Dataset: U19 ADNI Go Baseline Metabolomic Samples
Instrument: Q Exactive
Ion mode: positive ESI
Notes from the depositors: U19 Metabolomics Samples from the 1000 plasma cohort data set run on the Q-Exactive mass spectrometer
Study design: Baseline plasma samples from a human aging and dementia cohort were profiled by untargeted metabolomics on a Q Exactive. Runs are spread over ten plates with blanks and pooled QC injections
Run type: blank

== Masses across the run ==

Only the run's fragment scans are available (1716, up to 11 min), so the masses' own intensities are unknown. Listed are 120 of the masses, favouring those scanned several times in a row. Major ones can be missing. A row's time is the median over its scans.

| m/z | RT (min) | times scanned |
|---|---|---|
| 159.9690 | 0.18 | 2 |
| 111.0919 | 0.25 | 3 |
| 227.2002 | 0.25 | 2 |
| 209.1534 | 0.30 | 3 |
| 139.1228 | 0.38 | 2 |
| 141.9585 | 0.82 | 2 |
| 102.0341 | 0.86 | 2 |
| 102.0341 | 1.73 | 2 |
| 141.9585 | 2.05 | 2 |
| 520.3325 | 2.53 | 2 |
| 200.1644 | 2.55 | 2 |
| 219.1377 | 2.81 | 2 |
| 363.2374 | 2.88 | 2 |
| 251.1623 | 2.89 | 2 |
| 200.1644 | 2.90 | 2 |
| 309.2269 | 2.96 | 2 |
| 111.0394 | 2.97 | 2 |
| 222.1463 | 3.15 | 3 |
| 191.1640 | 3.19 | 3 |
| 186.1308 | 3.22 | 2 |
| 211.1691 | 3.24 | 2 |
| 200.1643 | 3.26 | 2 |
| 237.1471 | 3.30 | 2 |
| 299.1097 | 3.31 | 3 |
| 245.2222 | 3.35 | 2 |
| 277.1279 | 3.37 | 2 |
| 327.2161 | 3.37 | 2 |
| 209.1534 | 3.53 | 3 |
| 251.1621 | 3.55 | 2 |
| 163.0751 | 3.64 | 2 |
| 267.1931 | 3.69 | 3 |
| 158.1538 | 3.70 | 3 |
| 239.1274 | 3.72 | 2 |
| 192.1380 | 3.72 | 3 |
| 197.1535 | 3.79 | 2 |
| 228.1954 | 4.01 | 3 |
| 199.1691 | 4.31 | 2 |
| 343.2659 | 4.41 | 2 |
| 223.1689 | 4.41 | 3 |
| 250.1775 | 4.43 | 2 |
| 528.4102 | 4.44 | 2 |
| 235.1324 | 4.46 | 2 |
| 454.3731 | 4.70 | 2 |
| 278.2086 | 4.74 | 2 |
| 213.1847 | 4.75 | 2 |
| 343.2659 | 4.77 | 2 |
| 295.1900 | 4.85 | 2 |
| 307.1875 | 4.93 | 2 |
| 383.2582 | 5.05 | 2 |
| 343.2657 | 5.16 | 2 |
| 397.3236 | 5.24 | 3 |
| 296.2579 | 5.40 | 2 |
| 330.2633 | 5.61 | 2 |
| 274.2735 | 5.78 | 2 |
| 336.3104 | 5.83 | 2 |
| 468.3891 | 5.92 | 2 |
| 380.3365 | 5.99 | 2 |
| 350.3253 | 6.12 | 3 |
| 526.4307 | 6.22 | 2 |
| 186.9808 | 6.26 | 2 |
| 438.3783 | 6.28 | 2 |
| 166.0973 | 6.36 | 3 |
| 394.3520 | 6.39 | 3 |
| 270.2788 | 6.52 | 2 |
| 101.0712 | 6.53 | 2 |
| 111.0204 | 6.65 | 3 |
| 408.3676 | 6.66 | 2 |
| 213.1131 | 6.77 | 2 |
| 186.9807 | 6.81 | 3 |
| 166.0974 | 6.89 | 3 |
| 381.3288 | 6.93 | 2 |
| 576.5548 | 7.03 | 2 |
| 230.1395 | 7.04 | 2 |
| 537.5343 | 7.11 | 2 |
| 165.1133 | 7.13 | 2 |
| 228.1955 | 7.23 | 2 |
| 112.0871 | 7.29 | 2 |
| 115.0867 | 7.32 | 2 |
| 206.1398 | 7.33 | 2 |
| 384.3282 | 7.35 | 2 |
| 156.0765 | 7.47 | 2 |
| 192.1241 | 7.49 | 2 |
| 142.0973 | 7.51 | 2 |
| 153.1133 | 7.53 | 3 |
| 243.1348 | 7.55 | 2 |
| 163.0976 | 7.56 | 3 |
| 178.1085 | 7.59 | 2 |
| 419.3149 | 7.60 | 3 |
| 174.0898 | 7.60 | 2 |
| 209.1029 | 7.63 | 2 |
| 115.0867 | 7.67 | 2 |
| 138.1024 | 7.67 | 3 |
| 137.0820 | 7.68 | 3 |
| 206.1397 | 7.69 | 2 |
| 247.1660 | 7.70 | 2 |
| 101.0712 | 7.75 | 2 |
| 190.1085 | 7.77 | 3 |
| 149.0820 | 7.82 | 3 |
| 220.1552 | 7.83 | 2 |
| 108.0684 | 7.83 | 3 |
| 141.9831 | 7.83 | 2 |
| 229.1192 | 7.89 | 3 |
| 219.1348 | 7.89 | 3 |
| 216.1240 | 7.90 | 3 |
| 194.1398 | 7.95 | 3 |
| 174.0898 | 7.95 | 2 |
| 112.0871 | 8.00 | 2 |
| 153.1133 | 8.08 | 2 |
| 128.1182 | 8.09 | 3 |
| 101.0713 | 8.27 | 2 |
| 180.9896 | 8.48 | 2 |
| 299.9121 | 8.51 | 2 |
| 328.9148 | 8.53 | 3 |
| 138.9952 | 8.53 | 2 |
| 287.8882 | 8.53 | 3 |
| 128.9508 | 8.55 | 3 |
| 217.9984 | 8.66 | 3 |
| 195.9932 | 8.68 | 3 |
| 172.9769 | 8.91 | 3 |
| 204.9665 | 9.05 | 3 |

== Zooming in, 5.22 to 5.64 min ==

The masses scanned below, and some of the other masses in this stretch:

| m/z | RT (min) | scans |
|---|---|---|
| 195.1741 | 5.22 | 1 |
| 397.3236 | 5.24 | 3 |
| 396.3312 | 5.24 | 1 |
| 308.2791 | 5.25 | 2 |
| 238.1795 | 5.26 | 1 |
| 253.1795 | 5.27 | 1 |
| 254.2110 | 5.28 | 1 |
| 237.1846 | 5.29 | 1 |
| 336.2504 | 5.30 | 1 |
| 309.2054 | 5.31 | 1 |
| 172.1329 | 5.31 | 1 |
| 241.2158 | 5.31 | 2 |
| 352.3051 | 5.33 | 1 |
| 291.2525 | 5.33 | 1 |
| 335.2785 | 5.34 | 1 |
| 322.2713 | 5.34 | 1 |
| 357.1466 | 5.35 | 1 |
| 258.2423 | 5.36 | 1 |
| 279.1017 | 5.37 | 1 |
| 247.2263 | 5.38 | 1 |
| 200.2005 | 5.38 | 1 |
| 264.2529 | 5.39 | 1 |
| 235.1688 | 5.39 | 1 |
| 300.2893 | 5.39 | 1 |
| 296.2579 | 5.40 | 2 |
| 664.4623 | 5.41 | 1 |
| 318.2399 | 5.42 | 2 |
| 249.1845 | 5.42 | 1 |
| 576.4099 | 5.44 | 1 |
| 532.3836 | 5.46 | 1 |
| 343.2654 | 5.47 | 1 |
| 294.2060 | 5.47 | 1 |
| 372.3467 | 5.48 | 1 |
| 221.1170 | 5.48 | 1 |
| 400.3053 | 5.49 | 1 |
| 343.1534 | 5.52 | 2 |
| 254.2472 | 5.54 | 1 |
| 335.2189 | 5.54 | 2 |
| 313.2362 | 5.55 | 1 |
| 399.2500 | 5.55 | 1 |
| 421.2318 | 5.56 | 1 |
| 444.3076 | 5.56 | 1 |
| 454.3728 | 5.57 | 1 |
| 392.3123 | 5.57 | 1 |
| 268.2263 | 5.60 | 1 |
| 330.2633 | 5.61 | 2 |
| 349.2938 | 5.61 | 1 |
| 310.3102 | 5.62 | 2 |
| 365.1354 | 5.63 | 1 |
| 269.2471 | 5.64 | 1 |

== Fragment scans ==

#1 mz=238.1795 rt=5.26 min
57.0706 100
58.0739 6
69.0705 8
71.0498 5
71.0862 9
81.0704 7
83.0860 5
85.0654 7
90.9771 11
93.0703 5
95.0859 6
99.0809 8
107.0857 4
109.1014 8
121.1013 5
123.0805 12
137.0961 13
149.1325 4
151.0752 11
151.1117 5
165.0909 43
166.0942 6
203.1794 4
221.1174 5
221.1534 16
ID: Tentatively 2,6-Di-tert-butyl-1,4-benzoquinone, CC(C)(C)C1=CC(=O)C=C(C(C)(C)C)C1=O (C14H20O2, [M+NH4]+).
Peaks: 221.1534 = C14H21O2+ loss of NH3; 165.0909 = C10H13O2+ loss of C4H11N; 151.1117 = C10H15O+ loss of C4H9NO; 151.0752 = C9H11O2+ loss of C5H13N; 149.1325 = C11H17+ loss of C3H7NO2; 137.0961 = C9H13O+ loss of C5H11NO; 123.0805 = C8H11O+ loss of C6H13NO; 121.1013 = C9H13+ loss of C5H11NO2; 109.1014 = C8H13+ loss of C6H11NO2; 107.0857 = C8H11+ loss of C6H13NO2; 99.0809 = C6H11O+ loss of C8H13NO; 95.0859 = C7H11+ loss of C7H13NO2; 93.0703 = C7H9+ loss of C7H15NO2; 85.0654 = C5H9O+ loss of C9H15NO; 83.0860 = C6H11+ loss of C8H13NO2; 81.0704 = C6H9+ loss of C8H15NO2; 71.0862 = C5H11+ loss of C9H13NO2; 71.0498 = C4H7O+ loss of C10H17NO; 69.0705 = C5H9+ loss of C9H15NO2; 57.0706 = C4H9+ loss of C10H15NO2
Ranked candidates for C14H20O2 [M+NH4]+: 2,6-Di-tert-butyl-1,4-benzoquinone, CC(C)(C)C1=CC(=O)C=C(C(C)(C)C)C1=O 0.58; CC(C)(C)C1=CC(=O)C(C(C)(C)C)=CC1=O 0.12; not listed 0.30

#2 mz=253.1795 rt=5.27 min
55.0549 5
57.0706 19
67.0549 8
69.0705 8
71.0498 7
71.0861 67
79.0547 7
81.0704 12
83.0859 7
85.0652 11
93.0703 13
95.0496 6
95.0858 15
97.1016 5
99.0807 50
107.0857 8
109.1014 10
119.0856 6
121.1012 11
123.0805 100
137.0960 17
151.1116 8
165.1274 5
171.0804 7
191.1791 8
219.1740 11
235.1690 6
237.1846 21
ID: Ion C15H25O3+, likely [M+H]+ of C15H24O3; structure open.
Peaks: 235.1690 = C15H23O2+ loss of H2O; 191.1791 = C14H23+ loss of CH2O3; 165.1274 = C11H17O+ loss of C4H8O2; 151.1116 = C10H15O+ loss of C5H10O2; 137.0960 = C9H13O+ loss of C6H12O2; 123.0805 = C8H11O+ loss of C7H14O2; 121.1012 = C9H13+ loss of C6H12O3; 119.0856 = C9H11+ loss of C6H14O3; 109.1014 = C8H13+ loss of C7H12O3; 107.0857 = C8H11+ loss of C7H14O3; 99.0807 = C6H11O+ loss of C9H14O2; 97.1016 = C7H13+ loss of C8H12O3; 95.0858 = C7H11+ loss of C8H14O3; 95.0496 = C6H7O+ loss of C9H18O2; 93.0703 = C7H9+ loss of C8H16O3; 85.0652 = C5H9O+ loss of C10H16O2; 83.0859 = C6H11+ loss of C9H14O3; 81.0704 = C6H9+ loss of C9H16O3; 79.0547 = C6H7+ loss of C9H18O3; 71.0861 = C5H11+ loss of C10H14O3; 71.0498 = C4H7O+ loss of C11H18O2; 69.0705 = C5H9+ loss of C10H16O3; 67.0549 = C5H7+ loss of C10H18O3; 57.0706 = C4H9+ loss of C11H16O3; 55.0549 = C4H7+ loss of C11H18O3

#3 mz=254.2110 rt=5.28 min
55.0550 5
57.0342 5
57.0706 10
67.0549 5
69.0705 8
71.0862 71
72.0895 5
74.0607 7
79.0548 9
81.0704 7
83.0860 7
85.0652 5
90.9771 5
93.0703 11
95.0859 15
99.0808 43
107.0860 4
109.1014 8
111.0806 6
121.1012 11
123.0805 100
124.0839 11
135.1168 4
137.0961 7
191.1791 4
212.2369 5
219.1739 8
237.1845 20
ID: Ion formula C15H28NO2+; adduct and structure open.
Peaks: 237.1845 = C15H25O2+ loss of NH3; 219.1739 = C15H23O+ loss of H2O + NH3; 191.1791 = C14H23+ loss of CH5NO2; 137.0961 = C9H13O+ loss of C6H15NO; 135.1168 = C10H15+ loss of C5H13NO2; 123.0805 = C8H11O+ loss of C7H17NO; 121.1012 = C9H13+ loss of C6H15NO2; 111.0806 = C7H11O+ loss of C8H17NO; 109.1014 = C8H13+ loss of C7H15NO2; 107.0860 = C8H11+ loss of C7H17NO2; 99.0808 = C6H11O+ loss of C9H17NO; 95.0859 = C7H11+ loss of C8H17NO2; 93.0703 = C7H9+ loss of C8H19NO2; 85.0652 = C5H9O+ loss of C10H19NO; 83.0860 = C6H11+ loss of C9H17NO2; 81.0704 = C6H9+ loss of C9H19NO2; 79.0548 = C6H7+ loss of C9H21NO2; 71.0862 = C5H11+ loss of C10H17NO2; 69.0705 = C5H9+ loss of C10H19NO2; 67.0549 = C5H7+ loss of C10H21NO2; 57.0706 = C4H9+ loss of C11H19NO2; 57.0342 = C3H5O+ loss of C12H23NO; 55.0550 = C4H7+ loss of C11H21NO2

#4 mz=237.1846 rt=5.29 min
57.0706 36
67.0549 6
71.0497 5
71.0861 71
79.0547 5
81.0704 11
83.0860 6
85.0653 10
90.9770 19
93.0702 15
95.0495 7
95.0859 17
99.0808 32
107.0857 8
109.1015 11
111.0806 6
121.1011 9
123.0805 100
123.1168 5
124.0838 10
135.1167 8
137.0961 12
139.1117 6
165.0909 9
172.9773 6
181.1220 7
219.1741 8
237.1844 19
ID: Ion formula C15H25O2+; adduct and structure open.
Peaks: 237.1844 = C15H25O2+ precursor; 219.1741 = C15H23O+ loss of H2O; 181.1220 = C11H17O2+ loss of C4H8; 165.0909 = C10H13O2+ loss of C5H12; 139.1117 = C9H15O+ loss of C6H10O; 137.0961 = C9H13O+ loss of C6H12O; 135.1167 = C10H15+ loss of C5H10O2; 123.1168 = C9H15+ loss of C6H10O2; 123.0805 = C8H11O+ loss of C7H14O; 121.1011 = C9H13+ loss of C6H12O2; 111.0806 = C7H11O+ loss of C8H14O; 109.1015 = C8H13+ loss of C7H12O2; 107.0857 = C8H11+ loss of C7H14O2; 99.0808 = C6H11O+ loss of C9H14O; 95.0859 = C7H11+ loss of C8H14O2; 95.0495 = C6H7O+ loss of C9H18O; 93.0702 = C7H9+ loss of C8H16O2; 85.0653 = C5H9O+ loss of C10H16O; 83.0860 = C6H11+ loss of C9H14O2; 81.0704 = C6H9+ loss of C9H16O2; 79.0547 = C6H7+ loss of C9H18O2; 71.0861 = C5H11+ loss of C10H14O2; 71.0497 = C4H7O+ loss of C11H18O; 67.0549 = C5H7+ loss of C10H18O2; 57.0706 = C4H9+ loss of C11H16O2

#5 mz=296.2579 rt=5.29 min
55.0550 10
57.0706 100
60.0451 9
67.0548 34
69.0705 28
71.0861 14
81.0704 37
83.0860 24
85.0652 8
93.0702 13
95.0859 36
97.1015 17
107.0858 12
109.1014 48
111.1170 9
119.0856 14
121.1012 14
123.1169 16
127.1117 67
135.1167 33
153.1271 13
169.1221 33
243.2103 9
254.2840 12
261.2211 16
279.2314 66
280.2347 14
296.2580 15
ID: Ion formula C18H34NO2+; adduct and structure open.
Peaks: 296.2580 = C18H34NO2+ precursor; 279.2314 = C18H31O2+ loss of NH3; 261.2211 = C18H29O+ loss of H2O + NH3; 243.2103 = C18H27+ loss of 2 H2O + NH3; 169.1221 = C10H17O2+ loss of C8H17N; 153.1271 = C10H17O+ loss of C8H17NO; 135.1167 = C10H15+ loss of C8H19NO2; 127.1117 = C8H15O+ loss of C10H19NO; 123.1169 = C9H15+ loss of C9H19NO2; 121.1012 = C9H13+ loss of C9H21NO2; 119.0856 = C9H11+; 111.1170 = C8H15+ loss of C10H19NO2; 109.1014 = C8H13+ loss of C10H21NO2; 107.0858 = C8H11+ loss of C10H23NO2; 97.1015 = C7H13+ loss of C11H21NO2; 95.0859 = C7H11+; 93.0702 = C7H9+; 85.0652 = C5H9O+; 83.0860 = C6H11+; 81.0704 = C6H9+; 71.0861 = C5H11+; 69.0705 = C5H9+; 67.0548 = C5H7+; 60.0451 = C2H6NO+; 57.0706 = C4H9+; 55.0550 = C4H7+

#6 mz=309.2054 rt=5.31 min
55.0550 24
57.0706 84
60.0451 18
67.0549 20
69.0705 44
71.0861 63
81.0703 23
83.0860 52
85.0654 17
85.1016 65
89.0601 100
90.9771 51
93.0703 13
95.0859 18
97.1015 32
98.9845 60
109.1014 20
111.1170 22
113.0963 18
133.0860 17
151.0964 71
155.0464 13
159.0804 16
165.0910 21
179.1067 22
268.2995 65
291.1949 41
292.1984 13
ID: Ion formula C18H29O4+; adduct and structure open.
Peaks: 291.1949 = C18H27O3+ loss of H2O; 179.1067 = C11H15O2+ loss of C7H14O2; 165.0910 = C10H13O2+ loss of C8H16O2; 159.0804 = C11H11O+; 151.0964 = C6H15O4+ loss of C12H14; 113.0963 = C7H13O+ loss of C11H16O3; 111.1170 = C8H15+ loss of C10H14O4; 109.1014 = C8H13+; 97.1015 = C7H13+; 95.0859 = C7H11+; 93.0703 = C7H9+; 85.1016 = C6H13+; 85.0654 = C5H9O+; 83.0860 = C6H11+; 81.0703 = C6H9+; 71.0861 = C5H11+; 69.0705 = C5H9+; 67.0549 = C5H7+; 57.0706 = C4H9+; 55.0550 = C4H7+

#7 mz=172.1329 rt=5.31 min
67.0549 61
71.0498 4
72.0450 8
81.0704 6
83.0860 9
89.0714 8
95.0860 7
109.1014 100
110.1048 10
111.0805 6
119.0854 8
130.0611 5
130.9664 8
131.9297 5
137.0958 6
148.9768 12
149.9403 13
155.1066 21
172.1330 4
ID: Ion C9H18NO2+, likely [M+NH4]+ of C9H14O2; structure open.
Peaks: 172.1330 = C9H18NO2+ precursor; 155.1066 = C9H15O2+ loss of NH3; 137.0958 = C9H13O+ loss of H2O + NH3; 119.0854 = C9H11+ loss of 2 H2O + NH3; 111.0805 = C7H11O+ loss of C2H7NO; 109.1014 = C8H13+ loss of CH5NO2; 95.0860 = C7H11+ loss of C2H7NO2; 83.0860 = C6H11+ loss of C3H7NO2; 81.0704 = C6H9+ loss of C3H9NO2; 71.0498 = C4H7O+ loss of C5H11NO; 67.0549 = C5H7+ loss of C4H11NO2

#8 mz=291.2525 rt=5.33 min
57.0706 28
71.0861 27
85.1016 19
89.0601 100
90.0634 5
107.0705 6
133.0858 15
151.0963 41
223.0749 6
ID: Tentatively 2-[2-(2-decoxyethoxy)ethoxy]ethanol, CCCCCCCCCCOCCOCCOCCO or a related isomer (C16H34O4, [M+H]+). Class: Organooxygen compounds.
Peaks: 151.0963 = C6H15O4+ loss of C10H20; 107.0705 = C4H11O3+ loss of C12H24O; 85.1016 = C6H13+; 71.0861 = C5H11+; 57.0706 = C4H9+

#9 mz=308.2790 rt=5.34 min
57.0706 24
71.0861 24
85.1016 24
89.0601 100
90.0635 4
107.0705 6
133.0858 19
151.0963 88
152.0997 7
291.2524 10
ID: Appears at about the same time as scan 8, and the two masses fit one molecule, C16H34O4, as [M+H]+ there and [M+NH4]+ here. That would make the ion C16H38NO4+.
Peaks: 291.2524 = C16H35O4+ loss of NH3; 151.0963 = C6H15O4+ loss of C10H23N; 107.0705 = C4H11O3+; 85.1016 = C6H13+; 71.0861 = C5H11+; 57.0706 = C4H9+
Ranked candidates for C16H34O4 [M+NH4]+: 2-[2-(2-decoxyethoxy)ethoxy]ethanol, CCCCCCCCCCOCCOCCOCCO 0.49; 2-[2-[2-(8-methylnonoxy)ethoxy]ethoxy]ethanol, CC(C)CCCCCCCOCCOCCOCCO 0.14; 2-[2-[2-(3-methylnonoxy)ethoxy]ethoxy]ethanol, CCCCCCC(C)CCOCCOCCOCCO 0.06; 2-[2-[2-(7-methylnonoxy)ethoxy]ethoxy]ethanol, CCC(C)CCCCCCOCCOCCOCCO 0.04; not listed 0.27

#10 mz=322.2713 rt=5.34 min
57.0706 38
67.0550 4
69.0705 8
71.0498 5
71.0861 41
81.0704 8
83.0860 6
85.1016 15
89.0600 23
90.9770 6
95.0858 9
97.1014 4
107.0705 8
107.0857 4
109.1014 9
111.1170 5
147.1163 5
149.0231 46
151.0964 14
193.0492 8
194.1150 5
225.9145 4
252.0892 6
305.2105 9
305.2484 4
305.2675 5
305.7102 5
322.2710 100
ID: Ion formula C18H37NNaO2+; adduct and structure open. Another ion of the same compound would help confirm this.
Peaks: 322.2710 = C18H37NNaO2+ precursor; 194.1150 = C9H17NNaO2+ loss of C9H20; 147.1163 = C11H15+; 111.1170 = C8H15+; 109.1014 = C8H13+; 107.0857 = C8H11+; 97.1014 = C7H13+; 95.0858 = C7H11+; 85.1016 = C6H13+; 83.0860 = C6H11+; 81.0704 = C6H9+; 71.0861 = C5H11+; 71.0498 = C4H7O+; 69.0705 = C5H9+; 67.0550 = C5H7+; 57.0706 = C4H9+

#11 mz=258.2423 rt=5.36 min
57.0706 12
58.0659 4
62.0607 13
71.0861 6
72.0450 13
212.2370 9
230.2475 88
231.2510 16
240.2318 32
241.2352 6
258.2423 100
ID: Ion C15H32NO2+, likely [M+H]+ of C15H31NO2; structure open. Class: Carboxylic acids and derivatives.
Peaks: 258.2423 = C15H32NO2+ precursor; 240.2318 = C15H30NO+ loss of H2O; 230.2475 = C14H32NO+ loss of CO; 212.2370 = C14H30N+ loss of CH2O2; 72.0450 = C3H6NO+ loss of C12H26O; 71.0861 = C5H11+ loss of C10H21NO2; 62.0607 = C2H8NO+ loss of C13H24O; 58.0659 = C3H8N+; 57.0706 = C4H9+
Ranked candidates for C15H31NO2 [M+H]+: CCCCCCCCCCCCN(C=O)CCO (in silico) 0.20; not listed 0.80

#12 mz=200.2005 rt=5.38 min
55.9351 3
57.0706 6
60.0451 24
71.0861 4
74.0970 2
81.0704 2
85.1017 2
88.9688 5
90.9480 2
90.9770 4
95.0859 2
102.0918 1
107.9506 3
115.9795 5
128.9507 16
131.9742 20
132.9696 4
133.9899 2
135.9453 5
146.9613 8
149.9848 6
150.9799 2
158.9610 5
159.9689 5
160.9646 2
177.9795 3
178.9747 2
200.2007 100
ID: Ion C12H26NO+, likely [M+H]+ of C12H25NO; structure open.

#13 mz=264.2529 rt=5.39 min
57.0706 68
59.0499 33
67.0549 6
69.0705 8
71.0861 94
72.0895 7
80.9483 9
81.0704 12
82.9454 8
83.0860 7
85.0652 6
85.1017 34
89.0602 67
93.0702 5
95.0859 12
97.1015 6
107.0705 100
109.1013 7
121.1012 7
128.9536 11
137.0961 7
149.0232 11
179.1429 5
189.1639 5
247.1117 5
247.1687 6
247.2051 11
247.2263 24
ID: Ion C14H34NO3+, likely [M+NH4]+ of C14H30O3; structure open.
Peaks: 247.2263 = C14H31O3+ loss of NH3; 121.1012 = C9H13+; 109.1013 = C8H13+; 107.0705 = C4H11O3+ loss of C10H23N; 97.1015 = C7H13+; 95.0859 = C7H11+; 93.0702 = C7H9+; 85.1017 = C6H13+; 85.0652 = C5H9O+; 83.0860 = C6H11+; 81.0704 = C6H9+; 71.0861 = C5H11+; 69.0705 = C5H9+; 67.0549 = C5H7+; 59.0499 = C3H7O+; 57.0706 = C4H9+
Ranked candidates for C14H30O3 [M+NH4]+: 2-(2-decoxyethoxy)ethanol, CCCCCCCCCCOCCOCCO 0.24; 2-[2-(8-methylnonoxy)ethoxy]ethanol, CC(C)CCCCCCCOCCOCCO 0.08; 2-[2-(7-methylnonoxy)ethoxy]ethanol, CCC(C)CCCCCCOCCOCCO 0.04; not listed 0.64

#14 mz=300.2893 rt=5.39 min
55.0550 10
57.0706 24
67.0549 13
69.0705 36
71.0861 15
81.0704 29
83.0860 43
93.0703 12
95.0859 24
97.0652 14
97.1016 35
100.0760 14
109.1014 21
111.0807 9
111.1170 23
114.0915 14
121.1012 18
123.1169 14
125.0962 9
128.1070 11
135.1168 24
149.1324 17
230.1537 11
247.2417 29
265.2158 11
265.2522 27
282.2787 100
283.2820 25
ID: Ion formula C18H38NO2+; adduct and structure open. Class: Fatty Acyls.
Peaks: 282.2787 = C18H36NO+ loss of H2O; 265.2522 = C18H33O+ loss of H2O + NH3; 247.2417 = C18H31+ loss of 2 H2O + NH3; 149.1324 = C11H17+; 135.1168 = C10H15+; 128.1070 = C7H14NO+ loss of C11H24O; 125.0962 = C8H13O+; 123.1169 = C9H15+; 121.1012 = C9H13+; 114.0915 = C6H12NO+ loss of C12H26O; 111.1170 = C8H15+ loss of C10H23NO2; 111.0807 = C7H11O+; 109.1014 = C8H13+; 100.0760 = C5H10NO+; 97.1016 = C7H13+; 97.0652 = C6H9O+; 95.0859 = C7H11+; 93.0703 = C7H9+; 83.0860 = C6H11+; 81.0704 = C6H9+; 71.0861 = C5H11+; 69.0705 = C5H9+; 67.0549 = C5H7+; 57.0706 = C4H9+; 55.0550 = C4H7+

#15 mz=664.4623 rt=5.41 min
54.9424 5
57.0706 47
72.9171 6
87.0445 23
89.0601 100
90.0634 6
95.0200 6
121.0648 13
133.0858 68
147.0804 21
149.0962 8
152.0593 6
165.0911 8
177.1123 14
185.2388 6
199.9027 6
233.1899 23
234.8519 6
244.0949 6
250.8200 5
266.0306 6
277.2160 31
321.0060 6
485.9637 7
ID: Ion C34H66NO11+, likely [M+NH4]+ of C34H62O11; structure open.
Peaks: 277.2160 = C18H29O2+; 233.1899 = C16H25O+; 177.1123 = C8H17O4+; 165.0911 = C10H13O2+; 149.0962 = C10H13O+; 147.0804 = C10H11O+; 133.0858 = C6H13O3+; 121.0648 = C8H9O+; 89.0601 = C4H9O2+; 87.0445 = C4H7O2+; 57.0706 = C4H9+
Ranked candidates for C34H62O11 [M+NH4]+: Oxtoxynol-10, CC(C)(C)CC(C)(C)c1ccc(OCCOCCOCCOCCOCCOCCOCCOCCOCCOCCO)cc1 0.48; CCCCCCCCc1ccc(OCCOCCOCCOCCOCCOCCOCCOCCOCCOCCO)cc1 0.10; not listed 0.42

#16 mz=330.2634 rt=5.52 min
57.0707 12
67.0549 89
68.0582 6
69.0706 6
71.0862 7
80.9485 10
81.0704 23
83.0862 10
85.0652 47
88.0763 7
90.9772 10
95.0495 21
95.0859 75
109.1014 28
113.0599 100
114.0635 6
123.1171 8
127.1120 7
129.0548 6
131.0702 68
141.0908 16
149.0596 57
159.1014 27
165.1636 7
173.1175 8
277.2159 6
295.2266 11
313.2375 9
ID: Ion formula C18H36NO4+; adduct and structure open.
Peaks: 313.2375 = C18H33O4+ loss of NH3; 295.2266 = C18H31O3+ loss of H2O + NH3; 277.2159 = C18H29O2+ loss of 2 H2O + NH3; 173.1175 = C9H17O3+ loss of C9H19NO; 165.1636 = C12H21+ loss of C6H15NO4; 159.1014 = C8H15O3+ loss of C10H21NO; 149.0596 = C9H9O2+; 141.0908 = C8H13O2+ loss of C10H23NO2; 131.0702 = C6H11O3+ loss of C12H25NO; 129.0548 = C6H9O3+; 127.1120 = C8H15O+; 123.1171 = C9H15+; 113.0599 = C6H9O2+; 109.1014 = C8H13+; 95.0859 = C7H11+; 95.0495 = C6H7O+; 85.0652 = C5H9O+; 83.0862 = C6H11+; 81.0704 = C6H9+; 71.0862 = C5H11+; 69.0706 = C5H9+; 67.0549 = C5H7+; 57.0707 = C4H9+

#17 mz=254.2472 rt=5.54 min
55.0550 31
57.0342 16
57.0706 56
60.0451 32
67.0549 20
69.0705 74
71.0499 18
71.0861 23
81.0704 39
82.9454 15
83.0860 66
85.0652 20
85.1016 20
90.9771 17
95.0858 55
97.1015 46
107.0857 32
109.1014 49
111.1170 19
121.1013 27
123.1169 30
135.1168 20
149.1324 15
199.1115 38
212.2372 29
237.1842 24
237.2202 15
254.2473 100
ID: Ion formula C16H32NO+; adduct and structure open.
Peaks: 254.2473 = C16H32NO+ precursor; 212.2372 = C14H30N+ loss of C2H2O; 135.1168 = C10H15+; 123.1169 = C9H15+ loss of C7H17NO; 121.1013 = C9H13+; 111.1170 = C8H15+ loss of C8H17NO; 109.1014 = C8H13+ loss of C8H19NO; 107.0857 = C8H11+; 97.1015 = C7H13+ loss of C9H19NO; 95.0858 = C7H11+ loss of C9H21NO; 85.1016 = C6H13+ loss of C10H19NO; 85.0652 = C5H9O+ loss of C11H23N; 83.0860 = C6H11+ loss of C10H21NO; 81.0704 = C6H9+ loss of C10H23NO; 71.0861 = C5H11+ loss of C11H21NO; 71.0499 = C4H7O+ loss of C12H25N; 69.0705 = C5H9+ loss of C11H23NO; 67.0549 = C5H7+ loss of C11H25NO; 60.0451 = C2H6NO+ loss of C14H26; 57.0706 = C4H9+ loss of C12H23NO; 57.0342 = C3H5O+ loss of C13H27N; 55.0550 = C4H7+ loss of C12H25NO

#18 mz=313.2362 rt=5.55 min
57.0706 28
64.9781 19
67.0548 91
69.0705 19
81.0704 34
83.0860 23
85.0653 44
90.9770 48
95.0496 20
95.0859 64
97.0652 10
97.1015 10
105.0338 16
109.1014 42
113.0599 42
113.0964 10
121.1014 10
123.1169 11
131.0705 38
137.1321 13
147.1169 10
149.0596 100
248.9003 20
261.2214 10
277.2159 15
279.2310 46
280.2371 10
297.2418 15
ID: Best ion formula, uncertain: C18H33O4+.
Peaks: 277.2159 = C18H29O2+ loss of 2 H2O; 149.0596 = C9H9O2+; 147.1169 = C11H15+; 137.1321 = C10H17+ loss of C8H16O4; 131.0705 = C6H11O3+ loss of C12H22O; 123.1169 = C9H15+ loss of C9H18O4; 121.1014 = C9H13+ loss of C9H20O4; 113.0964 = C7H13O+; 113.0599 = C6H9O2+; 109.1014 = C8H13+; 105.0338 = C7H5O+; 97.1015 = C7H13+; 97.0652 = C6H9O+; 95.0859 = C7H11+; 95.0496 = C6H7O+; 85.0653 = C5H9O+; 83.0860 = C6H11+; 81.0704 = C6H9+; 69.0705 = C5H9+; 67.0548 = C5H7+; 57.0706 = C4H9+

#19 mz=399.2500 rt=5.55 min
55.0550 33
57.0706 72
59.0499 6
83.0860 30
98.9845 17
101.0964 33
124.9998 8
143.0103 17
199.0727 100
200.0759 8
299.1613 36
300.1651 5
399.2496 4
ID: Tri(butoxyethyl)phosphate, CCCCOCCOP(=O)(OCCOCCCC)OCCOCCCC; C18H39O7P, [M+H]+. No standard was run. Class: Organic phosphoric acids and derivatives.
Peaks: 399.2496 = C18H40O7P+ precursor; 299.1613 = C12H28O6P+ loss of C6H12O; 199.0727 = C6H16O5P+; 143.0103 = C2H8O5P+; 124.9998 = C2H6O4P+; 101.0964 = C6H13O+; 98.9845 = H4O4P+; 83.0860 = C6H11+; 59.0499 = C3H7O+; 57.0706 = C4H9+; 55.0550 = C4H7+
Ranked candidates for C18H39O7P [M+H]+: Tri(butoxyethyl)phosphate, CCCCOCCOP(=O)(OCCOCCCC)OCCOCCCC 0.97; not listed 0.03

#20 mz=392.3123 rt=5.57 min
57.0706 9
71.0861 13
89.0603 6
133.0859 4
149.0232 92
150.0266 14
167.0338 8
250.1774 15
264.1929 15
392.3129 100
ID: Best ion formula, uncertain: C22H43NNaO3+. Another ion of the same compound would help confirm this.

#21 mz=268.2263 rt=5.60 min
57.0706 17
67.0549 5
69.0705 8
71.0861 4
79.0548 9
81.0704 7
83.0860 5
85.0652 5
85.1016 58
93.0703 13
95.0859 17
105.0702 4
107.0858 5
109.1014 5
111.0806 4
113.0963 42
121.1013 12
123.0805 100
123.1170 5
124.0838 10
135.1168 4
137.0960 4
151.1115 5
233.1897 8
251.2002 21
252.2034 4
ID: Ion formula C16H30NO2+; adduct and structure open.
Peaks: 251.2002 = C16H27O2+ loss of NH3; 233.1897 = C16H25O+ loss of H2O + NH3; 151.1115 = C10H15O+ loss of C6H15NO; 137.0960 = C9H13O+ loss of C7H17NO; 135.1168 = C10H15+ loss of C6H15NO2; 123.1170 = C9H15+ loss of C7H15NO2; 123.0805 = C8H11O+ loss of C8H19NO; 121.1013 = C9H13+ loss of C7H17NO2; 113.0963 = C7H13O+ loss of C9H17NO; 111.0806 = C7H11O+ loss of C9H19NO; 109.1014 = C8H13+ loss of C8H17NO2; 107.0858 = C8H11+ loss of C8H19NO2; 105.0702 = C8H9+; 95.0859 = C7H11+ loss of C9H19NO2; 93.0703 = C7H9+ loss of C9H21NO2; 85.1016 = C6H13+ loss of C10H17NO2; 85.0652 = C5H9O+ loss of C11H21NO; 83.0860 = C6H11+ loss of C10H19NO2; 81.0704 = C6H9+ loss of C10H21NO2; 79.0548 = C6H7+ loss of C10H23NO2; 71.0861 = C5H11+ loss of C11H19NO2; 69.0705 = C5H9+ loss of C11H21NO2; 67.0549 = C5H7+; 57.0706 = C4H9+

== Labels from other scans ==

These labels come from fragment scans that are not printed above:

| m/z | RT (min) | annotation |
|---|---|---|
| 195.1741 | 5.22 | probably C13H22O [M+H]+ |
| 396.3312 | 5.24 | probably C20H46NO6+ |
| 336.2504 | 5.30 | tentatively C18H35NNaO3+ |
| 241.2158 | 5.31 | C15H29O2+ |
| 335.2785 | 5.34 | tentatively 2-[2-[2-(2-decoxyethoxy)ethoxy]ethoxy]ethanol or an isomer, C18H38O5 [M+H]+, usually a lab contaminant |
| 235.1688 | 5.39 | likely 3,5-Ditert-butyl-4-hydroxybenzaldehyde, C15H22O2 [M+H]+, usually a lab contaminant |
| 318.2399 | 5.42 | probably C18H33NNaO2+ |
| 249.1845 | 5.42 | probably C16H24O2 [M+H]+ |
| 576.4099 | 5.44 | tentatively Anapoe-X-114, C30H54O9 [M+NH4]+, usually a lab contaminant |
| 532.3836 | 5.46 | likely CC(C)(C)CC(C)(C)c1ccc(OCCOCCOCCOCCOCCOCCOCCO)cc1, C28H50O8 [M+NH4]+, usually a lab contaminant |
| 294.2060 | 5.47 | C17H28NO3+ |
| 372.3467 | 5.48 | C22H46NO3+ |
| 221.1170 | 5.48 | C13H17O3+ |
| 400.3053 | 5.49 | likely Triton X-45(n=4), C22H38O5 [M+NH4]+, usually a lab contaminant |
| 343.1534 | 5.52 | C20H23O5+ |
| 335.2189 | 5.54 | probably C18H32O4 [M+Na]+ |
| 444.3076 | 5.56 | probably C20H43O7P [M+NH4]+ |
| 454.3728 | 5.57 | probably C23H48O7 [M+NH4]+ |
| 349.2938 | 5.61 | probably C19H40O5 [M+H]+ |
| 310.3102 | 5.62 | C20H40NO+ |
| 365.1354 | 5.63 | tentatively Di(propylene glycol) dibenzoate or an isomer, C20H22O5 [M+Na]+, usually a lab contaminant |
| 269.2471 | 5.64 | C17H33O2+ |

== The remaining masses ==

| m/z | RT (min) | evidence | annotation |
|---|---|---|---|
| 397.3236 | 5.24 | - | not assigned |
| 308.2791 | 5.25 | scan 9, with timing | probably [M+NH4]+ of the molecule that gives 291.2525 (tentatively 2-[2-(2-decoxyethoxy)ethoxy]ethanol or an isomer), usually a lab contaminant |
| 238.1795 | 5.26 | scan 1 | tentatively 2,6-Di-tert-butyl-1,4-benzoquinone, C14H20O2 [M+NH4]+, usually a lab contaminant |
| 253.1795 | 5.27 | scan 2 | probably C15H24O3 [M+H]+ |
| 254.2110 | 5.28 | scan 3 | C15H28NO2+ |
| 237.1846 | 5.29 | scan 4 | C15H25O2+ |
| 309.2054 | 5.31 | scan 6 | C18H29O4+ |
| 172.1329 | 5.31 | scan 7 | probably C9H14O2 [M+NH4]+ |
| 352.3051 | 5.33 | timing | probably [M+NH4]+ of the molecule that gives 335.2785 (C18H38O5), usually a lab contaminant |
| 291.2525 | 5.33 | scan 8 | tentatively 2-[2-(2-decoxyethoxy)ethoxy]ethanol or an isomer, C16H34O4 [M+H]+, usually a lab contaminant |
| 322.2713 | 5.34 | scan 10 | probably C18H37NNaO2+ |
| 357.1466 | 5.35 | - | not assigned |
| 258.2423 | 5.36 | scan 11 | probably C15H31NO2 [M+H]+ |
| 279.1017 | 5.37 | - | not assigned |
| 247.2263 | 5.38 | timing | probably [M+H]+ of the molecule that gives 264.2529 (C14H30O3) |
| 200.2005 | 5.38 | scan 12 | probably C12H25NO [M+H]+ |
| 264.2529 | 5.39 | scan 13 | probably C14H30O3 [M+NH4]+ |
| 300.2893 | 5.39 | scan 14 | C18H38NO2+ |
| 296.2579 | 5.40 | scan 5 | C18H34NO2+ |
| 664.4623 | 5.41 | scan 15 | probably C34H62O11 [M+NH4]+ |
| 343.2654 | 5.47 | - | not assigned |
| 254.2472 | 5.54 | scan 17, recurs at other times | C16H32NO+ (perhaps background, or a peak's tail) |
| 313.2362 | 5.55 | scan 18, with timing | probably [M+H]+ of the molecule that gives 335.2189 (C18H32O4) |
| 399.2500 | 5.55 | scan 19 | Tri(butoxyethyl)phosphate, C18H39O7P [M+H]+, usually a lab contaminant |
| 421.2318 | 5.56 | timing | probably [M+Na]+ of the molecule that gives 399.2500 (Tri(butoxyethyl)phosphate), usually a lab contaminant |
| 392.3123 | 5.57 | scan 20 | tentatively C22H43NNaO3+ |
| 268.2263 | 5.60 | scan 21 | C16H30NO2+, in a PEG-type series, so probably a contaminant |
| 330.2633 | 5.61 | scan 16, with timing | probably [M+NH4]+ of the molecule that gives 335.2189 (C18H32O4) |

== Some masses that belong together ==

- At 5.33 min, 2 masses probably come from one molecule, tentatively 2-[2-(2-decoxyethoxy)ethoxy]ethanol or an isomer (C16H34O4), usually a lab contaminant: 291.2525 [M+H]+ and 308.2791 [M+NH4]+.
- At 5.34 min, 2 masses probably come from one molecule, tentatively 2-[2-[2-(2-decoxyethoxy)ethoxy]ethoxy]ethanol or an isomer (C18H38O5), usually a lab contaminant: 335.2785 [M+H]+ and 352.3051 [M+NH4]+.
- At 5.39 min, 2 masses probably come from one molecule, C14H30O3: 264.2529 [M+NH4]+ and 247.2263 [M+H]+.
- At 5.54 min, 3 masses probably come from one molecule, C18H32O4: 335.2189 [M+Na]+, 313.2362 [M+H]+ and 330.2633 [M+NH4]+.
- At 5.55 min, 2 masses probably come from one molecule, Tri(butoxyethyl)phosphate (C18H39O7P), usually a lab contaminant: 399.2500 [M+H]+ and 421.2318 [M+Na]+.